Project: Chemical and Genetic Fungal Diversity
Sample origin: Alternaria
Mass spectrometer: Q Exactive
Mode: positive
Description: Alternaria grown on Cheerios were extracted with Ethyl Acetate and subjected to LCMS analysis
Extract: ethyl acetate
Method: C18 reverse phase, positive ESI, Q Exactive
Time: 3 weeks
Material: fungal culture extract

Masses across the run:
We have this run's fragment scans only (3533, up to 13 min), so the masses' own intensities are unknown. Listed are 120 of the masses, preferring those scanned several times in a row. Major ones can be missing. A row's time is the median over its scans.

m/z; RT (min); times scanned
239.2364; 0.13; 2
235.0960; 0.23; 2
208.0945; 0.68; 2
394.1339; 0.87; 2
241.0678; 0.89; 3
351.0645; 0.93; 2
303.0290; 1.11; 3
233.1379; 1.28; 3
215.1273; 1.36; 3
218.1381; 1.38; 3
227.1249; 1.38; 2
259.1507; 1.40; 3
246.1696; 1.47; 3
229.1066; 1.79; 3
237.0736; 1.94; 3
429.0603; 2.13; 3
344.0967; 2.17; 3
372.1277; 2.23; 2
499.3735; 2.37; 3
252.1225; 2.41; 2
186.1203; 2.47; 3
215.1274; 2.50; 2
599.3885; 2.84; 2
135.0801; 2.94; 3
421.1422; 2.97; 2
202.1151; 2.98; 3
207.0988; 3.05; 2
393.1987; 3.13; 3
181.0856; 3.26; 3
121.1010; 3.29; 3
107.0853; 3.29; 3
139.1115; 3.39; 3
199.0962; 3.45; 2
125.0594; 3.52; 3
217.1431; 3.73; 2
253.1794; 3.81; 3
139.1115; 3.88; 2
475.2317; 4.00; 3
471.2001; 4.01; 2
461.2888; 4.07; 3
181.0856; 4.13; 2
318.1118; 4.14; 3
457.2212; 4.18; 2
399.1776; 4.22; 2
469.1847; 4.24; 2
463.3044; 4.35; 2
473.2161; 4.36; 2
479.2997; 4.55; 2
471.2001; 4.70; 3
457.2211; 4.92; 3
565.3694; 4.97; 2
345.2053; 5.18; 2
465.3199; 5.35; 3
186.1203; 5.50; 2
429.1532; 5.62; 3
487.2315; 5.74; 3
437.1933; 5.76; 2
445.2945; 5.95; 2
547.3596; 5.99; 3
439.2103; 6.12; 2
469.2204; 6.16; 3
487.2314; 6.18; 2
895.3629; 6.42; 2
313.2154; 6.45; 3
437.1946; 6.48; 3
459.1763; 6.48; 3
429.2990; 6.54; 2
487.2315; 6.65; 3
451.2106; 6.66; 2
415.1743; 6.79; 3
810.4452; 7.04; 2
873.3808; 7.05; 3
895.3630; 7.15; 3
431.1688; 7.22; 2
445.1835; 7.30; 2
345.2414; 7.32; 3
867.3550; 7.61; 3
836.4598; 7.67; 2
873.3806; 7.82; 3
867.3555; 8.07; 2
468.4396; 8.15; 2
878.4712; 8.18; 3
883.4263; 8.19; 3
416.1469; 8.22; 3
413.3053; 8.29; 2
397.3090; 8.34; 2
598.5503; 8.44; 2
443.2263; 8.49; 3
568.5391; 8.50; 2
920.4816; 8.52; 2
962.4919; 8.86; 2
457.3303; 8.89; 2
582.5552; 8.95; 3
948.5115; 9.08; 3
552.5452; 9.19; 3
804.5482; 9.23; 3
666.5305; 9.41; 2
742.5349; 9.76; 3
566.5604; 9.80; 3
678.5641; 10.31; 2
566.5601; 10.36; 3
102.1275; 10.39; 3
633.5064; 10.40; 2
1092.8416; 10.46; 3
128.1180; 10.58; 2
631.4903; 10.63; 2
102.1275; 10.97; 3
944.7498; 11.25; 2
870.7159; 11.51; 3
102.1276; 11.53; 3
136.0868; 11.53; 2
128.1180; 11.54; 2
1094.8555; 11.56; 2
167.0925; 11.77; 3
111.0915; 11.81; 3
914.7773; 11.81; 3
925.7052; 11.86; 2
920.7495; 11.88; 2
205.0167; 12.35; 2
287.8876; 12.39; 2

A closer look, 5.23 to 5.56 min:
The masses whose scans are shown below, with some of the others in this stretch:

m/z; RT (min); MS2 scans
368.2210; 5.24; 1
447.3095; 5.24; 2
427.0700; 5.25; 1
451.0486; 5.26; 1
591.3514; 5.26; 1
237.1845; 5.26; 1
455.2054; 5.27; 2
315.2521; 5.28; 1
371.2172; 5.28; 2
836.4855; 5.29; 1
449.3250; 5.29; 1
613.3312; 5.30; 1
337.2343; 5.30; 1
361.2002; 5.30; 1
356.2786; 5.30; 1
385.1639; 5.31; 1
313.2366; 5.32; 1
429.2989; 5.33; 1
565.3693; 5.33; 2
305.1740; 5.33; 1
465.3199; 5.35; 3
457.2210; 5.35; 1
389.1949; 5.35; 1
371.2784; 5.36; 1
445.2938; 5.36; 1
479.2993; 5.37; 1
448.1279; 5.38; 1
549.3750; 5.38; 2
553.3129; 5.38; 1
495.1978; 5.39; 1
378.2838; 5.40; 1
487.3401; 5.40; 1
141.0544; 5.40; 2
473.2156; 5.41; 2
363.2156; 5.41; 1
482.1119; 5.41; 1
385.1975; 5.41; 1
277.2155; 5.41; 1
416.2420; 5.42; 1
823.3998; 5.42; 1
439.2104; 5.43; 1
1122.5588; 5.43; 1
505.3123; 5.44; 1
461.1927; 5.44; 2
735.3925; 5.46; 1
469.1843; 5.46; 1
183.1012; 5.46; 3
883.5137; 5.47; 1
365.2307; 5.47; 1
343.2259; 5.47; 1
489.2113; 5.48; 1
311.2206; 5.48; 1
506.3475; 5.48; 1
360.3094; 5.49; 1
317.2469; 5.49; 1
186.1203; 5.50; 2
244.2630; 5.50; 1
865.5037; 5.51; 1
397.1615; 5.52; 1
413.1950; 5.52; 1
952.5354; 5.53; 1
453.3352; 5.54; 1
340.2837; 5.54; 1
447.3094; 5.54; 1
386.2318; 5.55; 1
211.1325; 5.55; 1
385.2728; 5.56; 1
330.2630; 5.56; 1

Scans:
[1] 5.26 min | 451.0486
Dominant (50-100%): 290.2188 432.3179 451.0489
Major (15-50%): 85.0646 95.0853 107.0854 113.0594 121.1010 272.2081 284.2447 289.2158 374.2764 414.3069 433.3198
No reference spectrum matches. No confident formula. Fragments with one fitting formula: 113.0594 C6H9O2+, 107.0854 C8H11+, 95.0853 C7H11+, 85.0646 C5H9O+.

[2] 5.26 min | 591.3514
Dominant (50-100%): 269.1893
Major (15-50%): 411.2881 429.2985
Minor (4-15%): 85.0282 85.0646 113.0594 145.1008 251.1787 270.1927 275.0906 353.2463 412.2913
C33H51O9+; most likely C33H50O9 as [M+H]+. No structure assigned. (p = 0.97).
Annotated peaks: 85.0282 C4H5O2+; 85.0646 C5H9O+; 113.0594 C6H9O2+; 145.1008 C11H13+; 251.1787 C19H23+; 269.1893 C19H25O+; 275.0906 C15H15O5+; 353.2463 C24H33O2+; 411.2881 C27H39O3+; 429.2985 C27H41O4+

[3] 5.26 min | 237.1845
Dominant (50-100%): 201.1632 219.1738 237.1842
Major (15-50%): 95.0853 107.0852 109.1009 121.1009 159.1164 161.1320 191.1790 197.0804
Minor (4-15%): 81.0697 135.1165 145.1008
Ion formula C15H25O2+; adduct and structure open. (p = 1.00).
Annotated peaks: 81.0697 C6H9+; 95.0853 C7H11+; 107.0852 C8H11+; 109.1009 C8H13+; 135.1165 C10H15+; 159.1164 C12H15+; 161.1320 C12H17+ (loss of C3H8O2); 191.1790 C14H23+ (loss of CH2O2); 201.1632 C15H21+ (loss of 2 H2O); 219.1738 C15H23O+ (loss of H2O); 237.1842 precursor

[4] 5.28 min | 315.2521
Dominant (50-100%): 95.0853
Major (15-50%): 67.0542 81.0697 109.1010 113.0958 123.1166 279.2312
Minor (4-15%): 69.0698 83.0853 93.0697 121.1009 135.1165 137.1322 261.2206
C18H35O4+; most likely C18H34O4 as [M+H]+. No structure assigned. (p = 0.87).
Annotated peaks: 67.0542 C5H7+; 69.0698 C5H9+; 81.0697 C6H9+; 83.0853 C6H11+; 93.0697 C7H9+; 95.0853 C7H11+; 109.1010 C8H13+; 113.0958 C7H13O+; 123.1166 C9H15+; 135.1165 C10H15+; 137.1322 C10H17+; 261.2206 C18H29O+ (loss of 3 H2O); 279.2312 C18H31O2+ (loss of 2 H2O)

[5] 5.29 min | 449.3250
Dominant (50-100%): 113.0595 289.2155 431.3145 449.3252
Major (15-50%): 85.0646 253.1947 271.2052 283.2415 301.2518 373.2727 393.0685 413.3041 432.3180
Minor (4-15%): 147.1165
Ion formula C27H45O5+; adduct and structure open. (p = 1.00). Class: Steroids and steroid derivatives.
Annotated peaks: 85.0646 C5H9O+; 113.0595 C6H9O2+; 147.1165 C11H15+; 271.2052 C19H27O+; 283.2415 C21H31+; 289.2155 C19H29O2+; 301.2518 C21H33O+; 373.2727 C24H37O3+ (loss of C3H8O2); 413.3041 C27H41O3+ (loss of 2 H2O); 431.3145 C27H43O4+ (loss of H2O); 449.3252 precursor

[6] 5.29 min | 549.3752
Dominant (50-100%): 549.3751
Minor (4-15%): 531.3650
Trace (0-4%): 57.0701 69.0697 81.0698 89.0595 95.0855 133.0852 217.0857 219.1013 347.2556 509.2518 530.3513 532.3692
C30H54NaO7+; most likely C30H54O7 as [M+Na]+. No structure assigned. (p = 0.92).
Chance of each structure for C30H54O7 [M+Na]+: CC(=CCCC=C(C)CC(O)C(O)C1(C)CCC(C(C)(C)O)O1)CCC(O)C1(C)CCC(C(C)(C)O)O1 (in silico) (0.04); CC(C)C(CCC(C)C1CC(O)C2C1(C)CCC1C2(O)CC(O)C2(O)CC(O)CCC12C)C(O)C(C)O (0.04); CC(=CCCC(C)(O)C(O)CCC(C)=CCCC=C(C)CC(O)C(O)C(C)(O)CCC=C(C)CO)CO (in silico) (0.03); something else (0.89)
Annotated peaks: 57.0701 C4H9+; 69.0697 C5H9+; 81.0698 C6H9+; 95.0855 C7H11+; 217.0857 C13H13O3+; 219.1013 C13H15O3+; 347.2556 C20H36NaO3+; 531.3650 C30H52NaO6+ (loss of H2O); 549.3751 precursor

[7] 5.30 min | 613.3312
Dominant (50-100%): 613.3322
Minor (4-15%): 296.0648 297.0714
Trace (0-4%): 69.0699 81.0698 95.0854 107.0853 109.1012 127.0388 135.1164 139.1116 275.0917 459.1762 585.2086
Appears at about the same time as scan 2, and together they fit one molecule, C33H50O9, as [M+H]+ there and [M+Na]+ here. So this ion is probably C33H50NaO9+.
Annotated peaks: 69.0699 C5H9+; 81.0698 C6H9+; 95.0854 C7H11+; 107.0853 C8H11+; 109.1012 C8H13+; 127.0388 C6H7O3+; 135.1164 C10H15+; 139.1116 C9H15O+; 275.0917 C15H15O5+; 296.0648 C15H13NaO5+•; 613.3322 precursor

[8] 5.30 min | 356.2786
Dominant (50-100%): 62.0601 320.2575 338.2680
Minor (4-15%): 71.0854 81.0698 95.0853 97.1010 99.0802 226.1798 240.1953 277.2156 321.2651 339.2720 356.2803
C20H38NO4+; most likely C20H37NO4 as [M+H]+. No structure assigned. (p = 0.87). Class: Organonitrogen compounds.
Annotated peaks: 62.0601 C2H8NO+; 71.0854 C5H11+; 81.0698 C6H9+; 95.0853 C7H11+; 97.1010 C7H13+; 99.0802 C6H11O+; 226.1798 C13H24NO2+; 240.1953 C14H26NO2+; 277.2156 C18H29O2+; 320.2575 C20H34NO2+ (loss of 2 H2O); 338.2680 C20H36NO3+ (loss of H2O); 356.2803 precursor

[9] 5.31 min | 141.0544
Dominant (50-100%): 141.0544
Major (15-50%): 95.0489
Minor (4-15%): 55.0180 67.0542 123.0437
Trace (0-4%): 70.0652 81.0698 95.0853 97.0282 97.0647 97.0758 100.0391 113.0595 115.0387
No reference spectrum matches. No confident formula. Precursor loses H2O to 123.0437, CO to 113.0595, CH2O2 to 95.0489, C2H2O3 to 67.0542. Fragments with one fitting formula: 123.0437 C7H7O2+, 115.0387 C5H7O3+, 113.0595 C6H9O2+, 100.0391 C4H6NO2+, 97.0647 C6H9O+, 97.0282 C5H5O2+, 95.0489 C6H7O+, 81.0698 C6H9+, 67.0542 C5H7+, 55.0180 C3H3O+.

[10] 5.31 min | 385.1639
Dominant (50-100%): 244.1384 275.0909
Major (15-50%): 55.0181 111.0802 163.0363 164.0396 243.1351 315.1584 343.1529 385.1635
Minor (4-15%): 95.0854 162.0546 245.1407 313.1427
Ion formula C22H25O6+; adduct and structure open. This scan alone may not settle the call. (p = 0.92).
Annotated peaks: 55.0181 C3H3O+; 95.0854 C7H11+; 111.0802 C7H11O+; 275.0909 C15H15O5+; 313.1427 C19H21O4+ (loss of C3H4O2); 315.1584 C19H23O4+ (loss of C3H2O2); 343.1529 C20H23O5+ (loss of C2H2O); 385.1635 precursor

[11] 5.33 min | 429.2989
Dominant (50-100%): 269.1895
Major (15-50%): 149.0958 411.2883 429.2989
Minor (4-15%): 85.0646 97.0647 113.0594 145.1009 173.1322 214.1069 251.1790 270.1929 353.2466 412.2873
Ion formula C27H41O4+; adduct and structure open. (p = 1.00).
Annotated peaks: 85.0646 C5H9O+; 97.0647 C6H9O+; 113.0594 C6H9O2+; 145.1009 C11H13+; 149.0958 C10H13O+; 173.1322 C13H17+; 251.1790 C19H23+; 269.1895 C19H25O+; 353.2466 C24H33O2+ (loss of C3H8O2); 411.2883 C27H39O3+ (loss of H2O); 429.2989 precursor

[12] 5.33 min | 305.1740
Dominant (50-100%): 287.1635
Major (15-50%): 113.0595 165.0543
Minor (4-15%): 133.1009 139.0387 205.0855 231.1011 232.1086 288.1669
Ion formula C18H25O4+; adduct and structure open. (p = 1.00).
Annotated peaks: 113.0595 C6H9O2+; 133.1009 C10H13+; 139.0387 C7H7O3+; 165.0543 C9H9O3+; 205.0855 C12H13O3+; 231.1011 C14H15O3+ (loss of C4H10O); 287.1635 C18H23O3+ (loss of H2O)

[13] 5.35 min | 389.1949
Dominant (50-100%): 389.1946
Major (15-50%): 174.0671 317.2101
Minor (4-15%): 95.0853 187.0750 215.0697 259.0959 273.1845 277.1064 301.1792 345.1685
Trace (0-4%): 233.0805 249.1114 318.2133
Ion formula C22H29O6+; adduct and structure open. (p = 0.99).
Annotated peaks: 95.0853 C7H11+; 174.0671 C11H10O2+•; 187.0750 C12H11O2+; 215.0697 C13H11O3+; 233.0805 C13H13O4+; 249.1114 C14H17O4+; 259.0959 C15H15O4+; 273.1845 C18H25O2+; 277.1064 C15H17O5+; 301.1792 C19H25O3+ (loss of C3H4O3); 317.2101 C20H29O3+ (loss of C2O3); 345.1685 C20H25O5+ (loss of C2H4O); 389.1946 precursor

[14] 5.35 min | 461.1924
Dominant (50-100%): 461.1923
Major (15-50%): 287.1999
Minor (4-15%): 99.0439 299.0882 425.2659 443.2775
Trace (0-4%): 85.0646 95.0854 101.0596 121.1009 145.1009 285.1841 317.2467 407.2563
C26H30NaO6+; most likely C26H30O6 as [M+Na]+. No structure assigned. This ion alone may not settle the call. (p = 0.82).
Annotated peaks: 85.0646 C5H9O+; 95.0854 C7H11+; 99.0439 C5H7O2+; 101.0596 C5H9O2+; 145.1009 C11H13+; 285.1841 C19H25O2+; 287.1999 C19H27O2+; 299.0882 C15H16NaO5+; 461.1923 precursor

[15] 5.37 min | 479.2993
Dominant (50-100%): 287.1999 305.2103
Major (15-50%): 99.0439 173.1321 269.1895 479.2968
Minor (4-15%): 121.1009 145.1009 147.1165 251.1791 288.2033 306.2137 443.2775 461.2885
Ion formula C27H43O7+; adduct and structure open. (p = 1.00).
Annotated peaks: 99.0439 C5H7O2+; 145.1009 C11H13+; 147.1165 C11H15+; 173.1321 C13H17+; 251.1791 C19H23+; 269.1895 C19H25O+; 287.1999 C19H27O2+; 305.2103 C19H29O3+; 443.2775 C27H39O5+ (loss of 2 H2O); 461.2885 C27H41O6+ (loss of H2O); 479.2968 precursor

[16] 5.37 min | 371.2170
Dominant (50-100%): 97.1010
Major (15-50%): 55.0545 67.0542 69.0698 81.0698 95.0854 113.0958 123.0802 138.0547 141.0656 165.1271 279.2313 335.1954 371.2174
Tentative composition C21H32NaO4+. This scan alone may not settle the call. (p = 0.53).
Annotated peaks: 55.0545 C4H7+; 67.0542 C5H7+; 69.0698 C5H9+; 81.0698 C6H9+; 95.0854 C7H11+; 97.1010 C7H13+; 113.0958 C7H13O+; 123.0802 C8H11O+; 165.1271 C11H17O+; 279.2313 C18H31O2+ (loss of C3HNaO2); 371.2174 precursor

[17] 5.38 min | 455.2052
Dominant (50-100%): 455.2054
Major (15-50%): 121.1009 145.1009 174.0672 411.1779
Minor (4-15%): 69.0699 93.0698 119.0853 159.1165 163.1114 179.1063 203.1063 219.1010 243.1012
C26H31O7+; most likely C26H30O7 as [M+H]+. No structure assigned. (p = 0.89).
Annotated peaks: 69.0699 C5H9+; 93.0698 C7H9+; 119.0853 C9H11+; 145.1009 C11H13+; 159.1165 C12H15+; 163.1114 C11H15O+; 174.0672 C11H10O2+•; 179.1063 C11H15O2+; 203.1063 C13H15O2+; 219.1010 C13H15O3+; 243.1012 C15H15O3+; 455.2054 precursor

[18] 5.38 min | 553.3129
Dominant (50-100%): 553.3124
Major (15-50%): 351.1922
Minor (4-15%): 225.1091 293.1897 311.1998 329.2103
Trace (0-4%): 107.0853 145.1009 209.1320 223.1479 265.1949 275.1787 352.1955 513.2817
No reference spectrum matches. No confident formula. Fragments with one fitting formula: 145.1009 C11H13+, 107.0853 C8H11+.

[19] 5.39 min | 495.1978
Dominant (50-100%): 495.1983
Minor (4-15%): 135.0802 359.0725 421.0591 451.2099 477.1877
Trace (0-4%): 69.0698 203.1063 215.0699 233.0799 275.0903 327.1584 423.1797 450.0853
Tentative composition C26H32NaO8+. (p = 0.73).
Annotated peaks: 69.0698 C5H9+; 135.0802 C9H11O+; 203.1063 C13H15O2+; 215.0699 C13H11O3+; 233.0799 C13H13O4+; 275.0903 C15H15O5+; 327.1584 C20H23O4+; 359.0725 C16H16NaO8+; 423.1797 C25H27O6+; 477.1877 C26H30NaO7+ (loss of H2O); 495.1983 precursor

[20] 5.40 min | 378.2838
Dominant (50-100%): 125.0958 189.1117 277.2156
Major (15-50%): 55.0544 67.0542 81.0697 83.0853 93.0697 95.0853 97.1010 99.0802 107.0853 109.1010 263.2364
C19H40NO6+; most likely C19H36O6 as [M+NH4]+. No structure assigned. (p = 0.87).
Annotated peaks: 55.0544 C4H7+; 67.0542 C5H7+; 81.0697 C6H9+; 83.0853 C6H11+; 93.0697 C7H9+; 95.0853 C7H11+; 97.1010 C7H13+; 99.0802 C6H11O+; 107.0853 C8H11+; 109.1010 C8H13+; 125.0958 C8H13O+; 189.1117 C9H17O4+; 263.2364 C18H31O+; 277.2156 C18H29O2+

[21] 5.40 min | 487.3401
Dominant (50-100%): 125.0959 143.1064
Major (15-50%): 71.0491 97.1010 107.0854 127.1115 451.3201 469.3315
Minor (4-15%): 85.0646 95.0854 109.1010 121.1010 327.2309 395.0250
C30H47O5+; most likely C30H46O5 as [M+H]+. No structure assigned. (p = 0.82).
Annotated peaks: 71.0491 C4H7O+; 85.0646 C5H9O+; 95.0854 C7H11+; 97.1010 C7H13+; 107.0854 C8H11+; 109.1010 C8H13+; 125.0959 C8H13O+; 127.1115 C8H15O+; 143.1064 C8H15O2+; 327.2309 C22H31O2+; 451.3201 C30H43O3+ (loss of 2 H2O); 469.3315 C30H45O4+ (loss of H2O)

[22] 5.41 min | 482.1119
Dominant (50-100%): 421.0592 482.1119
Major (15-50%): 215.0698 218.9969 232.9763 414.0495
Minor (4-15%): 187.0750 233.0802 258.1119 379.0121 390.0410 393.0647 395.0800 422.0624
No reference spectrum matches. Ranked ion formulas (unconfirmed): C21H26NO8P2+ 0.59. If right, neutral C21H25NO8P2, [M+H]+. If C21H26NO8P2+: assigned ions: 421.0592 C19H19O7P2+, 414.0495 C16H18NO8P2+, 395.0800 C18H21O6P2+, 393.0647 C18H19O6P2+, 379.0121 C16H13O7P2+, 258.1119 C15H16NO3+, 233.0802 C13H13O4+, 232.9763 C7H7O5P2+, 218.9969 C7H9O4P2+, 215.0698 C13H11O3+, 187.0750 C12H11O2+. Precursor loses C5H8 to 414.0495.

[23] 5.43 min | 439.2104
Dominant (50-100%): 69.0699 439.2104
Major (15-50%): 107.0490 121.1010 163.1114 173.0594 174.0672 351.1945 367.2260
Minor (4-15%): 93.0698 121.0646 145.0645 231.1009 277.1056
Elutes with scan 14, and the two masses fit one molecule, C26H30O6, as [M+Na]+ there and [M+H]+ here. So this ion is probably C26H31O6+.
Annotated peaks: 69.0699 C5H9+; 93.0698 C7H9+; 107.0490 C7H7O+; 121.0646 C8H9O+; 145.0645 C10H9O+; 163.1114 C11H15O+; 173.0594 C11H9O2+; 174.0672 C11H10O2+•; 231.1009 C14H15O3+; 277.1056 C15H17O5+; 351.1945 C23H27O3+ (loss of C3H4O3); 367.2260 C24H31O3+ (loss of C2O3); 439.2104 precursor

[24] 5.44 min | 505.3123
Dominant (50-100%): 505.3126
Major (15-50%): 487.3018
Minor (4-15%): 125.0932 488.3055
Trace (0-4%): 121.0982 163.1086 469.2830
C27H46NaO7+; most likely C27H46O7 as [M+Na]+. No structure assigned. (p = 0.96).
Annotated peaks: 125.0932 C6H14NaO+; 163.1086 C9H16NaO+; 487.3018 C27H44NaO6+ (loss of H2O); 505.3126 precursor

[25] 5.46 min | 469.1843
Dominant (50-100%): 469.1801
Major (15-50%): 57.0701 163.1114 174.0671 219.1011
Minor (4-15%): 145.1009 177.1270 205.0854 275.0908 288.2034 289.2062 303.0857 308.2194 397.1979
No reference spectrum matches. No confident formula. Fragments with one fitting formula: 163.1114 C11H15O+, 145.1009 C11H13+, 57.0701 C4H9+.

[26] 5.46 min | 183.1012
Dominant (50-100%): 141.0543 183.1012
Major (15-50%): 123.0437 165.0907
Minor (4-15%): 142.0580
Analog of 2-Methyl-5-(prop-1-en-2-yl)cyclohex-3-enone (C=C(C)C1C=CC(C)C(=O)C1); mass difference +31.9898, +O2. That gives C10H14O3 ([M+H]+). Reads as two more oxygens. The link is tentative.
Annotated peaks: 123.0437 C7H7O2+ (loss of C3H8O); 141.0543 C7H9O3+ (loss of C3H6); 165.0907 C10H13O2+ (loss of H2O); 183.1012 precursor

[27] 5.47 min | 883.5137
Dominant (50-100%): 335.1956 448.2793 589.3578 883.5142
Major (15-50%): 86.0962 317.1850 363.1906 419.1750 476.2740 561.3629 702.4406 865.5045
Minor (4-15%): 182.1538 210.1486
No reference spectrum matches. No confident formula. Precursor loses H2O to 865.5045. Fragments with one fitting formula: 86.0962 C5H12N+. Commonly read as 86.0962 (leucine or isoleucine immonium), though other structures fit.

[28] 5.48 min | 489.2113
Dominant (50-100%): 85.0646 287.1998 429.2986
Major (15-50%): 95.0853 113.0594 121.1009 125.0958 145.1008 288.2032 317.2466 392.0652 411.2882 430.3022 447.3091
Tentative composition C26H33O9+. This ion alone may not settle the call. (p = 0.57).
Annotated peaks: 85.0646 C5H9O+; 95.0853 C7H11+; 113.0594 C6H9O2+; 125.0958 C8H13O+; 145.1008 C11H13+; 287.1998 C19H27O2+

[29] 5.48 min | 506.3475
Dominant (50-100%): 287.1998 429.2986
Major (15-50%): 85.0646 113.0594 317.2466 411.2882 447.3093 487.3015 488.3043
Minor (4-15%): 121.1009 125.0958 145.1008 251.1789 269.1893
C29H48NO6+; most likely C29H44O6 as [M+NH4]+. No structure assigned. (p = 0.81).
Chance of each structure for C29H44O6 [M+NH4]+: CC(=O)OC1CC(C)COC12OC1CC3C4CC(=O)C5CC(O)CCC5(C)C4CCC3(C)C1C2C (0.16); something else (0.84)
Annotated peaks: 85.0646 C5H9O+; 113.0594 C6H9O2+; 125.0958 C8H13O+; 145.1008 C11H13+; 251.1789 C19H23+; 269.1893 C19H25O+; 287.1998 C19H27O2+; 317.2466 C21H33O2+; 411.2882 C27H39O3+; 429.2986 C27H41O4+ (loss of C2H7NO2); 447.3093 C27H43O5+ (loss of C2H5NO)

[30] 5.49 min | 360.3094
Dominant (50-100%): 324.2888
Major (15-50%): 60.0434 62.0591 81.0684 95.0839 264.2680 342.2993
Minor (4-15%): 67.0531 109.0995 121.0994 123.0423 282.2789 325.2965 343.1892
C20H42NO4+; most likely C20H41NO4 as [M+H]+. No structure assigned. This scan alone may not settle the call. (p = 0.89).
Annotated peaks: 60.0434 C2H6NO+; 62.0591 C2H8NO+; 264.2680 C18H34N+; 282.2789 C18H36NO+ (loss of C2H6O3); 324.2888 C20H38NO2+ (loss of 2 H2O); 342.2993 C20H40NO3+ (loss of H2O)

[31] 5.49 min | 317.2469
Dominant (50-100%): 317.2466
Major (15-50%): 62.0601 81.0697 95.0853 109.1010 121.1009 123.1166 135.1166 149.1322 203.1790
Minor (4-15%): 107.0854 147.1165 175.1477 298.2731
Ion formula C21H33O2+; adduct and structure open. (p = 1.00).
Annotated peaks: 81.0697 C6H9+; 95.0853 C7H11+; 107.0854 C8H11+; 109.1010 C8H13+; 123.1166 C9H15+; 135.1166 C10H15+; 147.1165 C11H15+; 149.1322 C11H17+; 175.1477 C13H19+; 203.1790 C15H23+; 317.2466 precursor

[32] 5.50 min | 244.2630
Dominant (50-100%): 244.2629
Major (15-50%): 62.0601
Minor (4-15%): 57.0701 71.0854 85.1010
C15H34NO+; most likely C15H33NO as [M+H]+. No structure assigned. (p = 0.99).
Chance of each structure for C15H33NO [M+H]+: 2-(tridecan-2-ylamino)ethanol, CCCCCCCCCCCC(C)NCCO (0.16); something else (0.84)
Annotated peaks: 57.0701 C4H9+; 62.0601 C2H8NO+; 71.0854 C5H11+; 85.1010 C6H13+; 244.2629 precursor

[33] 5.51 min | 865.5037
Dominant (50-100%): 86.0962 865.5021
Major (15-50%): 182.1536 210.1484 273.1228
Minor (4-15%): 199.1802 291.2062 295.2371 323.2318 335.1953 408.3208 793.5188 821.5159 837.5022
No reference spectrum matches. No confident formula. Precursor loses CO2 to 821.5159. Fragments with one fitting formula: 86.0962 C5H12N+. Commonly read as 86.0962 (leucine or isoleucine immonium), though other structures fit.

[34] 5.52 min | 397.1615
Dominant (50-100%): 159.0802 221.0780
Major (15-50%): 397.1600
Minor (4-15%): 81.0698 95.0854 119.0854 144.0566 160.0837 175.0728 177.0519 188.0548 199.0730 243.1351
Tentative composition C21H26NaO6+. (p = 0.83).
Annotated peaks: 81.0698 C6H9+; 95.0854 C7H11+; 119.0854 C9H11+; 159.0802 C11H11O+; 175.0728 C9H12NaO2+; 177.0519 C8H10NaO3+; 199.0730 C11H12NaO2+; 221.0780 C10H14NaO4+; 243.1351 C14H20NaO2+; 397.1600 precursor

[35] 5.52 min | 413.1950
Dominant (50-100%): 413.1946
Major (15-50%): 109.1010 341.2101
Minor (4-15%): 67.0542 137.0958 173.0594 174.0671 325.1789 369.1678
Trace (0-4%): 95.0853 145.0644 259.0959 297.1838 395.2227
Ion formula C24H29O6+; adduct and structure open. (p = 0.94).
Annotated peaks: 67.0542 C5H7+; 95.0853 C7H11+; 109.1010 C8H13+; 137.0958 C9H13O+; 145.0644 C10H9O+; 173.0594 C11H9O2+; 174.0671 C11H10O2+•; 259.0959 C15H15O4+; 297.1838 C20H25O2+; 325.1789 C21H25O3+ (loss of C3H4O3); 341.2101 C22H29O3+ (loss of C2O3); 369.1678 C22H25O5+ (loss of C2H4O); 413.1946 precursor

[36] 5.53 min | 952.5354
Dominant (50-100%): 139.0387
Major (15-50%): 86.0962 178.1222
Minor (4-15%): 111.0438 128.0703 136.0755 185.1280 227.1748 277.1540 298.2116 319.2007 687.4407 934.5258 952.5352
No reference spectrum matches. No confident formula. Precursor loses H2O to 934.5258. Fragments with one fitting formula: 139.0387 C7H7O3+, 136.0755 C8H10NO+, 128.0703 C6H10NO2+, 111.0438 C6H7O2+, 86.0962 C5H12N+. Commonly read as 86.0962 (leucine or isoleucine immonium), though other structures fit.

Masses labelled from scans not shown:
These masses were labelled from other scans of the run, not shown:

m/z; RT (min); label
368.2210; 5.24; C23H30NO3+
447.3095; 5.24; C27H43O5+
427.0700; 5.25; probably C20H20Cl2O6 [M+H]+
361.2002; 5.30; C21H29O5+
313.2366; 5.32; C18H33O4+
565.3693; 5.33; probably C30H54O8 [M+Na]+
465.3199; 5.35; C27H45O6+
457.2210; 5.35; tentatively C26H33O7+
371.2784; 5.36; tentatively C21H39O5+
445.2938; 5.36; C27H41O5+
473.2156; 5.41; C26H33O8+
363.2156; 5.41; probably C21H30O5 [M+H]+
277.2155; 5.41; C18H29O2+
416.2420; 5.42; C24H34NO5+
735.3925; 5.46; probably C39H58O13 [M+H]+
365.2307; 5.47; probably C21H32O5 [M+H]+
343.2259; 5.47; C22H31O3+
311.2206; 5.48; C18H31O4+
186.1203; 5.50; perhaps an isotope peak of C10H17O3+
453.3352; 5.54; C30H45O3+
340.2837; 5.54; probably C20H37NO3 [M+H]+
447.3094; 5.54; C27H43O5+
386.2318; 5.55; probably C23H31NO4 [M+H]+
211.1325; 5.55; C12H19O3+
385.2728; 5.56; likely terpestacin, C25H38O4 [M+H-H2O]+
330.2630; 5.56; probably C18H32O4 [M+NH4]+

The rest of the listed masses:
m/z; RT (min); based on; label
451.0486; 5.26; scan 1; unknown
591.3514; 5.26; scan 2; probably C33H50O9 [M+H]+
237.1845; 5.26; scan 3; C15H25O2+
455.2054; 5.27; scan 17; probably C26H30O7 [M+H]+
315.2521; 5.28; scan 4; probably C18H34O4 [M+H]+
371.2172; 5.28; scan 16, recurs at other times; tentatively C21H32NaO4+ (perhaps background, or a peak's tail)
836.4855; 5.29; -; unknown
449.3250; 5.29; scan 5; C27H45O5+
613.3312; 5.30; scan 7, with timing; probably [M+Na]+ of the molecule that gives 591.3514 (C33H50O9)
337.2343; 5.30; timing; probably [M+Na]+ of the molecule that gives 315.2521 (C18H34O4)
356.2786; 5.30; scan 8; probably C20H37NO4 [M+H]+
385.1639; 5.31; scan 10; probably C22H25O6+
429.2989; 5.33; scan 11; C27H41O4+
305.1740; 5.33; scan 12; C18H25O4+
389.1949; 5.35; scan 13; C22H29O6+
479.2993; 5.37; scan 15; C27H43O7+
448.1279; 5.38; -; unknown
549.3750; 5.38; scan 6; probably C30H54O7 [M+Na]+
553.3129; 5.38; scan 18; unknown
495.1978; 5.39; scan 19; tentatively C26H32NaO8+
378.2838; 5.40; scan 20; probably C19H36O6 [M+NH4]+
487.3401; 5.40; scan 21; probably C30H46O5 [M+H]+
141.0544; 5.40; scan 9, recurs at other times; unknown (perhaps background, or a peak's tail)
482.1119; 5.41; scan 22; unknown
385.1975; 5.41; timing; probably [M+Na]+ of the molecule that gives 363.2156 (C21H30O5)
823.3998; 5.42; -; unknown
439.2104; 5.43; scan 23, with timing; probably [M+H]+ of the molecule that gives 461.1927 (C26H30O6)
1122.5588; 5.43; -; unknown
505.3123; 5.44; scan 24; probably C27H46O7 [M+Na]+
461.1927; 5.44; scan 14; probably C26H30O6 [M+Na]+
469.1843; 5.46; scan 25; unknown
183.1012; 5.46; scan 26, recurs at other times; probably C10H14O3 [M+H]+ (perhaps background, or a peak's tail)
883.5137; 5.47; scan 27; unknown
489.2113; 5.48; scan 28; tentatively C26H33O9+
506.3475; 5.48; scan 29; probably C29H44O6 [M+NH4]+
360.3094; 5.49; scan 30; probably C20H41NO4 [M+H]+
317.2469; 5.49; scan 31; C21H33O2+
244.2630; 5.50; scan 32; probably C15H33NO [M+H]+
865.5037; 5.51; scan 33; unknown
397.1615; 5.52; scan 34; tentatively C21H26NaO6+
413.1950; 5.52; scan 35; C24H29O6+
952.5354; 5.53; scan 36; unknown

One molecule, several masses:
- At 5.26 min, 2 masses probably come from one molecule, C33H50O9: 591.3514 [M+H]+ and 613.3312 [M+Na]+.
- At 5.28 min, 2 masses probably come from one molecule, C18H34O4: 315.2521 [M+H]+ and 337.2343 [M+Na]+.
- At 5.41 min, 2 masses probably come from one molecule, C21H30O5: 363.2156 [M+H]+ and 385.1975 [M+Na]+.
- At 5.44 min, 2 masses probably come from one molecule, C26H30O6: 461.1927 [M+Na]+ and 439.2104 [M+H]+.